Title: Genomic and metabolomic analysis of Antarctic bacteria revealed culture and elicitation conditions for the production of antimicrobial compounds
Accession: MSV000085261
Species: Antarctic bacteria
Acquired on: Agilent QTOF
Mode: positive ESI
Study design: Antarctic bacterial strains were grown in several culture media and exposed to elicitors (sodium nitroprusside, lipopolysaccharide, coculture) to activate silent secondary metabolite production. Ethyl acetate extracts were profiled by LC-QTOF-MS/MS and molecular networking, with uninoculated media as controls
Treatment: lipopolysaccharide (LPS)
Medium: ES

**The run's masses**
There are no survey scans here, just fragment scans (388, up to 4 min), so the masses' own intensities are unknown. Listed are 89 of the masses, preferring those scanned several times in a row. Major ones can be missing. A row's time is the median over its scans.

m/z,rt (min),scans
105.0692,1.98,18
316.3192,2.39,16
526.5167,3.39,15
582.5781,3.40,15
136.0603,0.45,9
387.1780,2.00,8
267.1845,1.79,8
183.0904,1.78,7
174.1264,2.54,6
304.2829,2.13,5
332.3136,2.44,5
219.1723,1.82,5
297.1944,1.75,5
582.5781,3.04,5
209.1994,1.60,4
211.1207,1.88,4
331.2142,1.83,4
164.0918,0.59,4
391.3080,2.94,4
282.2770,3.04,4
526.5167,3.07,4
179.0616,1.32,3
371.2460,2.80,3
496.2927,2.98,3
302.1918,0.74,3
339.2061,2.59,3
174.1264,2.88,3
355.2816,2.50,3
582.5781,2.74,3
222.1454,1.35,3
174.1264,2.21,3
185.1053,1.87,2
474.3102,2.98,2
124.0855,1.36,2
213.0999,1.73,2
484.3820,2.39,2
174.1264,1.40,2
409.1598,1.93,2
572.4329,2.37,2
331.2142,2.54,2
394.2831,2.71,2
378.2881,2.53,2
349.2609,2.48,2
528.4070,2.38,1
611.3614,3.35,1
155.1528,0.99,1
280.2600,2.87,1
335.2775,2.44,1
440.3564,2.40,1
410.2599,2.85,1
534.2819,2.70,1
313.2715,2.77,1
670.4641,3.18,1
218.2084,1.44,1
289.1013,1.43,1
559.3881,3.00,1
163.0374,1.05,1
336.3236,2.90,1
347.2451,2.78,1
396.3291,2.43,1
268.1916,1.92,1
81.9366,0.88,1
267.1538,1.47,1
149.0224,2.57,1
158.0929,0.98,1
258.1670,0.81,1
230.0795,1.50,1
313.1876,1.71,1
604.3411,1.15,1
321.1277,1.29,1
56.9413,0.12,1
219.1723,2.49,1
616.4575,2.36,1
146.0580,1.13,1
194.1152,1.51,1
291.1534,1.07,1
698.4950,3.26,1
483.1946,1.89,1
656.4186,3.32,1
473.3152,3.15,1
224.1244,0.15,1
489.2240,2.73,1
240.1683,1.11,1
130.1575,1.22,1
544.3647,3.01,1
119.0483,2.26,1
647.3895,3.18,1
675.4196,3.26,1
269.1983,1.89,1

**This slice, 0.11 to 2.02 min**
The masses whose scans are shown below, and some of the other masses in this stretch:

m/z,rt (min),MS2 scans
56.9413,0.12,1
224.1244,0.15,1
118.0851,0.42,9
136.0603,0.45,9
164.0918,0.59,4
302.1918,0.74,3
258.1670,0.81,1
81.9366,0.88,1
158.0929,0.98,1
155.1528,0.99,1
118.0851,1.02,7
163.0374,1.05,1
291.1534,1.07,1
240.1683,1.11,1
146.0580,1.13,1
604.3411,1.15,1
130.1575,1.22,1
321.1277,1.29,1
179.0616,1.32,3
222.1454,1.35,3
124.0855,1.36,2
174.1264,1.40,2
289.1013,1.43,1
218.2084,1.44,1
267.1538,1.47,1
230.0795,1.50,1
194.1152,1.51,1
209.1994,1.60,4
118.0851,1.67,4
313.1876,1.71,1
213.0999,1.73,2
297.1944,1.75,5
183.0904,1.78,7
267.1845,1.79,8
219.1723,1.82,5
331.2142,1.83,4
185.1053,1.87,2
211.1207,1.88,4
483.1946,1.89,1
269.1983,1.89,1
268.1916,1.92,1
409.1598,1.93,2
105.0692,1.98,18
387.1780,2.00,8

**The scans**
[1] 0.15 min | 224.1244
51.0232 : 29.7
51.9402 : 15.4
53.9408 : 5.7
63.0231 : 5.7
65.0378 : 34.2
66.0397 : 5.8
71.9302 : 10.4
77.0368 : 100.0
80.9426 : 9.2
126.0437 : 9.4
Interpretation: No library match. Formula candidates: C13H16F2N+ 0.26.

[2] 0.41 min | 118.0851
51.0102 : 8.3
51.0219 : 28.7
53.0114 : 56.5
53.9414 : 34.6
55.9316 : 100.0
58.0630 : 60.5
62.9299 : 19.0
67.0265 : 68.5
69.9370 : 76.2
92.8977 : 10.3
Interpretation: The ion is C5H12NO2+. A better scan would help confirm this. Much of the strong signal is not assigned to this ion.

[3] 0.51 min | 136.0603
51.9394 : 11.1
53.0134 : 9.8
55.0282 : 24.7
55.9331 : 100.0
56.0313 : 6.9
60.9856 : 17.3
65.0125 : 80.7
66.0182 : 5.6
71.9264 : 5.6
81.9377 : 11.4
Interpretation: Ion formula probably C5H6N5+. Much of the strong signal is not assigned to this ion.

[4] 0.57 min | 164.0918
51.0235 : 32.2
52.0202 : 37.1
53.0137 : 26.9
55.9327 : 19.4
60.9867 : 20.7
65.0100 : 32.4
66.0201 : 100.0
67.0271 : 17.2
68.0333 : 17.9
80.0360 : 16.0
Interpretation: Tentatively 6-dimethylaminopurine, CN(C)c1ncnc2nc[nH]c12 (C7H9N5, [M+H]+). A better scan would help confirm this.
Ranked candidates:
  6-dimethylaminopurine, CN(C)c1ncnc2nc[nH]c12 as [M+H]+ (0.54)
  3,9-dimethyladenine, Cn1cnc2c(N)nc[n+](C)c21 as [M]+ (0.03)
  other (0.43)
Peak assignments:
  51.0235: C4H3+ (loss of C3H7N5)
  53.0137: C2HN2+ (loss of C5H9N3)

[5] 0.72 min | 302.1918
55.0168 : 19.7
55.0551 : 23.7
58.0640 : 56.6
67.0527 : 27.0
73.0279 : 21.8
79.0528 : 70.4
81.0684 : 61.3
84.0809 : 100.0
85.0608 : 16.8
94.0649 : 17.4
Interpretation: Likely formula C15H27NO5 ([M+H]+, ion C15H28NO5+).
Ranked candidates for C15H27NO5 [M+H]+:
  CC1(C)CC(OC(=O)CCC(=O)O)CC(C)(C)N1CCO (0.11)
  CC1(C)CC(O)CC(C)(C)N1CCOC(=O)CCC(=O)O (0.04)
  other (0.85)
Peak assignments:
  55.0168: C3H3O+
  55.0551: C4H7+
  58.0640: C3H8N+
  67.0527: C5H7+
  73.0279: C3H5O2+
  79.0528: C6H7+
  81.0684: C6H9+
  84.0809: C5H10N+
  94.0649: C6H8N+

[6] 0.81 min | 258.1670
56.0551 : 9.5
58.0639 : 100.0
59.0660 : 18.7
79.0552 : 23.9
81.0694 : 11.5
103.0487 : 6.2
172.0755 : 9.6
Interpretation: Ion formula probably C13H24NO4+. A better scan would help confirm this.
Peak assignments:
  58.0639: C3H8N+
  79.0552: C6H7+ (loss of C7H17NO4)
  81.0694: C6H9+ (loss of C7H15NO4)

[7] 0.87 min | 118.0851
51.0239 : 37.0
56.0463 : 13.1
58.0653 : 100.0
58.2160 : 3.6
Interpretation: The ion is C5H12NO2+.
Peak assignments:
  51.0239: C4H3+
  58.0653: C3H8N+ (loss of C2H4O2)

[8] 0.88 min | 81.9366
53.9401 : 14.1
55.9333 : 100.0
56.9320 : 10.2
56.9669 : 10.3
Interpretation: Reads as inorganic or metal-containing ion.

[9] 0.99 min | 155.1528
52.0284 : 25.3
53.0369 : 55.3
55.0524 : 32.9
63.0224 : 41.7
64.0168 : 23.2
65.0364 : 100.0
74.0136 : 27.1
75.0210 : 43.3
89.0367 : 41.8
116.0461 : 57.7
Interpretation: The ion is C9H19N2+. A better scan would help confirm this. Much of the strong signal is not assigned to this ion.

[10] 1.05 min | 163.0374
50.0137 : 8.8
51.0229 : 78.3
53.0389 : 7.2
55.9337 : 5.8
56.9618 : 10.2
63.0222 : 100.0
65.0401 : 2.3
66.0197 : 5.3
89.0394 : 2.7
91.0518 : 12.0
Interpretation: Ion formula probably C9H7O3+.
Peak assignments:
  51.0229: C4H3+ (loss of C5H4O3)
  63.0222: C5H3+ (loss of C4H4O3)

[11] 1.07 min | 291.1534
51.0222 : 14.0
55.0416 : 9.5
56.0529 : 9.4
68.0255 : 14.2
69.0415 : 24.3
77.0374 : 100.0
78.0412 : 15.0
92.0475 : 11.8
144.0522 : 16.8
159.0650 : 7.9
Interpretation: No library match. Formula candidates: C12H23N2O6+ 0.16.

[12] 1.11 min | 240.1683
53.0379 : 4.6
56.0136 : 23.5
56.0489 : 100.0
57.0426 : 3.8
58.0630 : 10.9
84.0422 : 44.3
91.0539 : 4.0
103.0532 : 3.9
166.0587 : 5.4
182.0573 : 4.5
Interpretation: Ion formula probably C12H22N3O2+. A better scan would help confirm this.
Peak assignments:
  53.0379: C4H5+ (loss of C8H17N3O2)
  56.0136: C2H2NO+ (loss of C10H20N2O)
  56.0489: C3H6N+ (loss of C9H16N2O2)
  91.0539: C7H7+ (loss of C5H15N3O2)

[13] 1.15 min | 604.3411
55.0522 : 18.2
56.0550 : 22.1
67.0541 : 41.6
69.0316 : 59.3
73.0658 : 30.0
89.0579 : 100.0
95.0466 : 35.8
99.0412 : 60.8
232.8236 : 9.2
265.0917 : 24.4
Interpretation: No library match. Formula candidates: C31H51NNaO9+ 0.15. Small ions: 89.0579 C4H9O2+, 73.0658 C4H9O+, 67.0541 C5H7+. Commonly read as 89.0579 (polyethylene glycol unit), though other structures fit.

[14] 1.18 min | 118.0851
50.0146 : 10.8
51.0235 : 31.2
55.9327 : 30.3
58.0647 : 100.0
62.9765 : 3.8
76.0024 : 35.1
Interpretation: Ion formula probably C5H12NO2+.
Peak assignments:
  51.0235: C4H3+
  58.0647: C3H8N+ (loss of C2H4O2)

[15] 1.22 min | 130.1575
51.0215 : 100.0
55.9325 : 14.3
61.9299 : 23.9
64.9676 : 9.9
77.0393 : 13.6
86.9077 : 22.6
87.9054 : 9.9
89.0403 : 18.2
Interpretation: Ion formula probably C8H20N+. A better scan would help confirm this.

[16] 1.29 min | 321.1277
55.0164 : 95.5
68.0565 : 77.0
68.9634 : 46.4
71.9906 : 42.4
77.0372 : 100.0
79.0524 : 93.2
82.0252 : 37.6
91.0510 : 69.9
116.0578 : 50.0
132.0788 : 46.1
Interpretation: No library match. Formula: undetermined. Small ions: 55.0164 C3H3O+.

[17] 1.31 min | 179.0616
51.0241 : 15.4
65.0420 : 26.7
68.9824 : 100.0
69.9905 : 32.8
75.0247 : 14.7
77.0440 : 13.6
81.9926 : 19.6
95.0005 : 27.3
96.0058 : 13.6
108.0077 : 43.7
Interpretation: The ion is C9H11N2S+. A better scan would help confirm this. Much of the strong signal is not assigned to this ion.

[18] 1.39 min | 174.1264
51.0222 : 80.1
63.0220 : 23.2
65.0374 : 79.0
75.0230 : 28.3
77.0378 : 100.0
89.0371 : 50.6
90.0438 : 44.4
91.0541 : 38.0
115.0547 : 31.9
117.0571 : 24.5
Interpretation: Tentatively 2,2,4-Trimethyl-1,2-dihydroquinoline, CC1=CC(C)(C)Nc2ccccc21 (C12H15N, [M+H]+).
Ranked candidates for C12H15N [M+H]+:
  2,2,4-Trimethyl-1,2-dihydroquinoline, CC1=CC(C)(C)Nc2ccccc21 (0.55)
  other (0.45)
Peak assignments:
  51.0222: C4H3+ (loss of C8H13N)
  63.0220: C5H3+ (loss of C7H13N)
  65.0374: C5H5+ (loss of C7H11N)
  77.0378: C6H5+ (loss of C6H11N)
  89.0371: C7H5+ (loss of C5H11N)
  91.0541: C7H7+ (loss of C5H9N)
  115.0547: C9H7+ (loss of C3H9N)

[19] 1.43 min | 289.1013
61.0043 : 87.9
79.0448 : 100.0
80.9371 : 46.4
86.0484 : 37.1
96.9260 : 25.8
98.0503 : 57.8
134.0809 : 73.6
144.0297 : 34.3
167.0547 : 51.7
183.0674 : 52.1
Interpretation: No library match. Formula: undetermined. Small ions: 134.0809 C5H12NO3+.

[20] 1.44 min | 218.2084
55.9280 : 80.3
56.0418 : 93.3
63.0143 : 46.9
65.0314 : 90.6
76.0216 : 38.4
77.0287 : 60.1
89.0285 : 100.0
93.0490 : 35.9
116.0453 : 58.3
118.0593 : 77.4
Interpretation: Ion formula probably C12H28NO2+. A better scan would help confirm this. Much of the strong signal is not assigned to this ion.

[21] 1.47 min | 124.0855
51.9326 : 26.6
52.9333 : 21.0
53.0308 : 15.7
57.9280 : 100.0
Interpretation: Reads as inorganic or metal-containing ion. A better scan would help confirm this.

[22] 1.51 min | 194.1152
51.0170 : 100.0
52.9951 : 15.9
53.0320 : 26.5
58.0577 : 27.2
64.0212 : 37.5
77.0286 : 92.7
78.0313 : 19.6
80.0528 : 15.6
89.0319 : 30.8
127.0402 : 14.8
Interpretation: Ion formula probably C11H16NO2+. A better scan would help confirm this. Much of the strong signal is not assigned to this ion.

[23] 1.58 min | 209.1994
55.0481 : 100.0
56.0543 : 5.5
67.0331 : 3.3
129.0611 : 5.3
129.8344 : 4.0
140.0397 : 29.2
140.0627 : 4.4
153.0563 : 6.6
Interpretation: Ion formula probably C13H25N2+. A better scan would help confirm this. Much of the strong signal is not assigned to this ion.

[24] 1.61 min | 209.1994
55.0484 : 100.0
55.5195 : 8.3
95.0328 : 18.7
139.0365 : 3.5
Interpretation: Ion formula probably C13H25N2+. A better scan would help confirm this. Much of the strong signal is not assigned to this ion.

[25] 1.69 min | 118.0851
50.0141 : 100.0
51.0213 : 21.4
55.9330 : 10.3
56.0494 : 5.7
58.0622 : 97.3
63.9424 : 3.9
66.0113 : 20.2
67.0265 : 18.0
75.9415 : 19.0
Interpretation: The ion is C5H12NO2+. A better scan would help confirm this. Much of the strong signal is not assigned to this ion.

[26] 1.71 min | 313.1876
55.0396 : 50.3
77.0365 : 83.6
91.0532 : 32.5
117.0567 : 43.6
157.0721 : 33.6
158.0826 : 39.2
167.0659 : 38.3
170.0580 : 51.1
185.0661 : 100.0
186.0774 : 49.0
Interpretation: Ion formula probably C19H25N2O2+. A better scan would help confirm this. Much of the strong signal is not assigned to this ion.

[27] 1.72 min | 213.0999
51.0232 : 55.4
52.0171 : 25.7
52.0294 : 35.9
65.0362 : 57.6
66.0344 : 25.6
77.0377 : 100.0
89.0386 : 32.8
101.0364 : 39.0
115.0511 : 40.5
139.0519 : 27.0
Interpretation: Ion formula probably C13H13N2O+. A better scan would help confirm this. Much of the strong signal is not assigned to this ion.

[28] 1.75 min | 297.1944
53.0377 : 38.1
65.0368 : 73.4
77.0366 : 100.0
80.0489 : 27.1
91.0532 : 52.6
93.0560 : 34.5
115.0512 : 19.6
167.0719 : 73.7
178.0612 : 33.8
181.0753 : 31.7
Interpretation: Likely formula C19H24N2O ([M+H]+, ion C19H25N2O+).

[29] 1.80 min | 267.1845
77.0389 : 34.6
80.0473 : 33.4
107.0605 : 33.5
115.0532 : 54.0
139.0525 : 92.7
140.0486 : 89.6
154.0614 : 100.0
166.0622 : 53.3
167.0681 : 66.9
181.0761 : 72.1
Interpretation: Reads as calcium adduct ion (CaC14H29NO+).

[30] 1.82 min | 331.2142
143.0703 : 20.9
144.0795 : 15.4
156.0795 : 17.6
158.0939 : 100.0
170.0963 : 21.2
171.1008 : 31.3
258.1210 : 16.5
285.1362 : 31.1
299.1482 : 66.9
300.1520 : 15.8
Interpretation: Ion formula probably C23H27N2+. A better scan would help confirm this. Much of the strong signal is not assigned to this ion.

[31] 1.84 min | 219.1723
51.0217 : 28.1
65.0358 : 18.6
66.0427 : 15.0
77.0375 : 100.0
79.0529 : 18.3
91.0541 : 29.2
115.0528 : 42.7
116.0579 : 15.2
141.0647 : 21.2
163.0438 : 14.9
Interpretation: Likely formula C15H22O ([M+H]+, ion C15H23O+). A better scan would help confirm this.
Peak assignments:
  51.0217: C4H3+ (loss of C11H20O)
  77.0375: C6H5+ (loss of C9H18O)
  79.0529: C6H7+ (loss of C9H16O)
  91.0541: C7H7+ (loss of C8H16O)
  115.0528: C9H7+

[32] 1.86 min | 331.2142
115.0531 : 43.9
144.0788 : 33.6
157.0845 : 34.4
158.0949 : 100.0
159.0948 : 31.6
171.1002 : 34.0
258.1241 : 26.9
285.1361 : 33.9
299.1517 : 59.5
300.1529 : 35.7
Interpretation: Tentatively CN1C(=CC2=[N+](C)c3ccccc3C2(C)C)C(C)(C)c2ccccc21 (C23H27N2, [M]+). Much of the strong signal is not assigned to this ion.

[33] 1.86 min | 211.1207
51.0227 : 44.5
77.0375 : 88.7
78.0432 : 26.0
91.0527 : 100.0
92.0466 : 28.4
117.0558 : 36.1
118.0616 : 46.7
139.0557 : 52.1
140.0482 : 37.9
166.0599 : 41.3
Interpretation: Likely formula C14H14N2 ([M+H]+, ion C14H15N2+). A better scan would help confirm this.
Ranked candidates for C14H14N2 [M+H]+:
  N,N-diphenylaziridin-1-amine, c1ccc(N(c2ccccc2)N2CC2)cc1 (0.06)
  2-ethenyl-1,1-diphenylhydrazine, C=CNN(c1ccccc1)c1ccccc1 (0.04)
  other (0.90)
Peak assignments:
  51.0227: C4H3+ (loss of C10H12N2)
  77.0375: C6H5+ (loss of C8H10N2)
  91.0527: C7H7+ (loss of C7H8N2)
  140.0482: C10H6N+ (loss of C4H9N)

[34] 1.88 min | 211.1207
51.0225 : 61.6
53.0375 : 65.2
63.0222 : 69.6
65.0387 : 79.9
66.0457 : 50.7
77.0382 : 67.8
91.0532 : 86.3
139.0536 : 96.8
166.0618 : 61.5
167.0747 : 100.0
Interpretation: Likely formula C14H14N2 ([M+H]+, ion C14H15N2+).
Ranked candidates for C14H14N2 [M+H]+:
  N,N-diphenylaziridin-1-amine, c1ccc(N(c2ccccc2)N2CC2)cc1 (0.07)
  2-ethenyl-1,1-diphenylhydrazine, C=CNN(c1ccccc1)c1ccccc1 (0.05)
  other (0.88)
Peak assignments:
  51.0225: C4H3+ (loss of C10H12N2)
  53.0375: C4H5+ (loss of C10H10N2)
  63.0222: C5H3+ (loss of C9H12N2)
  65.0387: C5H5+ (loss of C9H10N2)
  77.0382: C6H5+ (loss of C8H10N2)
  91.0532: C7H7+ (loss of C7H8N2)
  139.0536: C11H7+ (loss of C3H8N2)

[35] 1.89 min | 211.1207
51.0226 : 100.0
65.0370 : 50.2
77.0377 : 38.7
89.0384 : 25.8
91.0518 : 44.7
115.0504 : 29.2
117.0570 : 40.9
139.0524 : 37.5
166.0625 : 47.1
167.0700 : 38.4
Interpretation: Likely formula C14H14N2 ([M+H]+, ion C14H15N2+).
Ranked candidates for C14H14N2 [M+H]+:
  N,N-diphenylaziridin-1-amine, c1ccc(N(c2ccccc2)N2CC2)cc1 (0.07)
  2-ethenyl-1,1-diphenylhydrazine, C=CNN(c1ccccc1)c1ccccc1 (0.05)
  other (0.88)
Peak assignments:
  51.0226: C4H3+ (loss of C10H12N2)
  65.0370: C5H5+ (loss of C9H10N2)
  77.0377: C6H5+ (loss of C8H10N2)
  89.0384: C7H5+ (loss of C7H10N2)
  139.0524: C11H7+ (loss of C3H8N2)

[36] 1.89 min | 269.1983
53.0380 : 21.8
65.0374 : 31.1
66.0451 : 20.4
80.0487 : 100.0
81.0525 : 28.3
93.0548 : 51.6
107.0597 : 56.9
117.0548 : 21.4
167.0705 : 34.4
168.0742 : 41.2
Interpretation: Likely formula C18H24N2 ([M+H]+, ion C18H25N2+). A better scan would help confirm this.
Ranked candidates for C18H24N2 [M+H]+:
  6PPD, CC(C)CC(C)Nc1ccc(Nc2ccccc2)cc1 (0.22)
  4-N-hexan-2-yl-1-N-phenylbenzene-1,4-diamine, CCCCC(C)Nc1ccc(Nc2ccccc2)cc1 (0.11)
  other (0.67)
Peak assignments:
  53.0380: C4H5+
  65.0374: C5H5+
  80.0487: C5H6N+ (loss of C13H19N)
  107.0597: C6H7N2+ (loss of C12H18)

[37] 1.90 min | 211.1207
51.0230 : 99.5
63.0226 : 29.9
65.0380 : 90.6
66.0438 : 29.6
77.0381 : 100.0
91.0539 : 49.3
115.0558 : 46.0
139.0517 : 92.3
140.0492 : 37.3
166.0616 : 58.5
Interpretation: The ion is C14H15N2+. A better scan would help confirm this. Much of the strong signal is not assigned to this ion.

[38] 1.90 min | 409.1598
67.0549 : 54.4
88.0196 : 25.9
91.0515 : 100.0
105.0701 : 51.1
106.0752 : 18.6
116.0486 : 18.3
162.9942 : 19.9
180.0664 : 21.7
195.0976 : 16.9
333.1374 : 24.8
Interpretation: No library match. Formula: undetermined. Small ions: 105.0701 C8H9+, 67.0549 C5H7+.

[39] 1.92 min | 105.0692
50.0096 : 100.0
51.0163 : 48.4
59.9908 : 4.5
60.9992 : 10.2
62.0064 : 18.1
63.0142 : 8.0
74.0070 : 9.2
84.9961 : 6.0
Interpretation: The ion is C8H9+. Much of the strong signal is not assigned to this ion.

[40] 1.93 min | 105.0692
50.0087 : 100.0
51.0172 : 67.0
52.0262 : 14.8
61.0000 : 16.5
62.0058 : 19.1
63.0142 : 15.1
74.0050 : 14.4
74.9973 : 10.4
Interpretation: The ion is C8H9+. Much of the strong signal is not assigned to this ion.

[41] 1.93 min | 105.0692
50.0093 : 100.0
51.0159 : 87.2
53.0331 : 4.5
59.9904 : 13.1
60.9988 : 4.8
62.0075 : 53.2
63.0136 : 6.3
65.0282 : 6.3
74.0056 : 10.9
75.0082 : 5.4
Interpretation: The ion is C8H9+. Much of the strong signal is not assigned to this ion.

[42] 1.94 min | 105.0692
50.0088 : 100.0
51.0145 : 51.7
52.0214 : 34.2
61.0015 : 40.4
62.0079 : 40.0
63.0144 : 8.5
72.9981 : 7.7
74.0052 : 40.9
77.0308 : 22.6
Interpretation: The ion is C8H9+. Much of the strong signal is not assigned to this ion.

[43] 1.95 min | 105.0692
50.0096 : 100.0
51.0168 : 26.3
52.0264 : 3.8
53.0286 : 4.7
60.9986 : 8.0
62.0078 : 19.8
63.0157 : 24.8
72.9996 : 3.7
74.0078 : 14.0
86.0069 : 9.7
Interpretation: The ion is C8H9+. Much of the strong signal is not assigned to this ion.

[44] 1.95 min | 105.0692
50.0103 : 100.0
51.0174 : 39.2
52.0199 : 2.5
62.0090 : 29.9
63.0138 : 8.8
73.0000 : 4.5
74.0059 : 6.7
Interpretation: The ion is C8H9+. Much of the strong signal is not assigned to this ion.

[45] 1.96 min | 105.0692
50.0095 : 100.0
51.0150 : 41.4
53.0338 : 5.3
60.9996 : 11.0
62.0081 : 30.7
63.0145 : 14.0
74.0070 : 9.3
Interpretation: The ion is C8H9+. Much of the strong signal is not assigned to this ion.

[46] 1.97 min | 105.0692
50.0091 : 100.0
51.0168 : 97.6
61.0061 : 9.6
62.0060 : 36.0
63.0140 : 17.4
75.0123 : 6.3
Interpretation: The ion is C8H9+. Much of the strong signal is not assigned to this ion.

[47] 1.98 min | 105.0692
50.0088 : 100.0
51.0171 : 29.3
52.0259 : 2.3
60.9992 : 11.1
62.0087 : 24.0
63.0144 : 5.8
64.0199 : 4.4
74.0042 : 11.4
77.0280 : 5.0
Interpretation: The ion is C8H9+. Much of the strong signal is not assigned to this ion.

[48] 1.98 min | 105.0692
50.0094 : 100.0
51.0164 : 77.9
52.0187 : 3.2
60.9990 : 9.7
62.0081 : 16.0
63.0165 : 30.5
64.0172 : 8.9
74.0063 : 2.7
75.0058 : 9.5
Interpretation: The ion is C8H9+. Much of the strong signal is not assigned to this ion.

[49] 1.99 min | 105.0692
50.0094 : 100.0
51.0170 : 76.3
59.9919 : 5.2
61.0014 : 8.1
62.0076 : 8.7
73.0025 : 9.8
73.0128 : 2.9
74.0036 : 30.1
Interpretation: The ion is C8H9+. Much of the strong signal is not assigned to this ion.

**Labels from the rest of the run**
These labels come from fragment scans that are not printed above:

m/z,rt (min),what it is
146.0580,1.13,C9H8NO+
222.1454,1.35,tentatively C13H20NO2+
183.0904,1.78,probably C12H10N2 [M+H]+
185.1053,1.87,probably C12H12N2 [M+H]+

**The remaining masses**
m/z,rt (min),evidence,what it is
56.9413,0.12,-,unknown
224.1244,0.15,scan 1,unknown
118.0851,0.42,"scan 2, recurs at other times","probably C5H12NO2+ (the spectrum may be mixed) (perhaps background, or a peak's tail)"
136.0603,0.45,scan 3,tentatively C5H6N5+ (the spectrum may be mixed)
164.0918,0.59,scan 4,"tentatively 6-dimethylaminopurine, C7H9N5 [M+H]+"
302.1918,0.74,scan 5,probably C15H27NO5 [M+H]+
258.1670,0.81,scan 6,tentatively C13H24NO4+
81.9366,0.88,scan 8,probably an inorganic or metal-containing ion
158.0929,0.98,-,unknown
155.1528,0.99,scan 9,probably C9H19N2+ (the spectrum may be mixed)
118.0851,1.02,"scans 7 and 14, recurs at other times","C5H12NO2+ (perhaps background, or a peak's tail)"
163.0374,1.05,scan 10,tentatively C9H7O3+
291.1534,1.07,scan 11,unknown
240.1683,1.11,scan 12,tentatively C12H22N3O2+
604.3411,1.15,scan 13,unknown
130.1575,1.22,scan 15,tentatively C8H20N+
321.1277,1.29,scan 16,unknown
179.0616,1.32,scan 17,probably C9H11N2S+ (the spectrum may be mixed)
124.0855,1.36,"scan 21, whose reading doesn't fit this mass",unknown
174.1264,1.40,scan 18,"tentatively 2,2,4-Trimethyl-1,2-dihydroquinoline, C12H15N [M+H]+, usually a lab contaminant"
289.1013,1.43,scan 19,unknown
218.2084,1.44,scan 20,tentatively C12H28NO2+ (the spectrum may be mixed)
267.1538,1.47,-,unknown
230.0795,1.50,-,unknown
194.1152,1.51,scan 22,tentatively C11H16NO2+ (the spectrum may be mixed)
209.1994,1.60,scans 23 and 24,tentatively C13H25N2+ (the spectrum may be mixed)
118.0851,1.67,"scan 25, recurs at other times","probably C5H12NO2+ (the spectrum may be mixed) (perhaps background, or a peak's tail)"
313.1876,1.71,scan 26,tentatively C19H25N2O2+ (the spectrum may be mixed)
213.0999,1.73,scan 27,tentatively C13H13N2O+ (the spectrum may be mixed)
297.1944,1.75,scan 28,probably C19H24N2O [M+H]+
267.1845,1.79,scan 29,probably a calcium adduct ion
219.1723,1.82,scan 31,probably C15H22O [M+H]+
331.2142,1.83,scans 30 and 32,"tentatively CN1C(=CC2=[N+](C)c3ccccc3C2(C)C)C(C)(C)c2ccccc21, C23H27N2 [M]+ (the spectrum may be mixed), usually a lab contaminant"
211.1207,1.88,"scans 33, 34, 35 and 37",probably C14H14N2 [M+H]+
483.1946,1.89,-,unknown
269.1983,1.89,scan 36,probably C18H24N2 [M+H]+
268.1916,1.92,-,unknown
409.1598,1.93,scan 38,unknown
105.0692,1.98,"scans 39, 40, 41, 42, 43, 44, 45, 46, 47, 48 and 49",probably C8H9+ (the spectrum may be mixed)
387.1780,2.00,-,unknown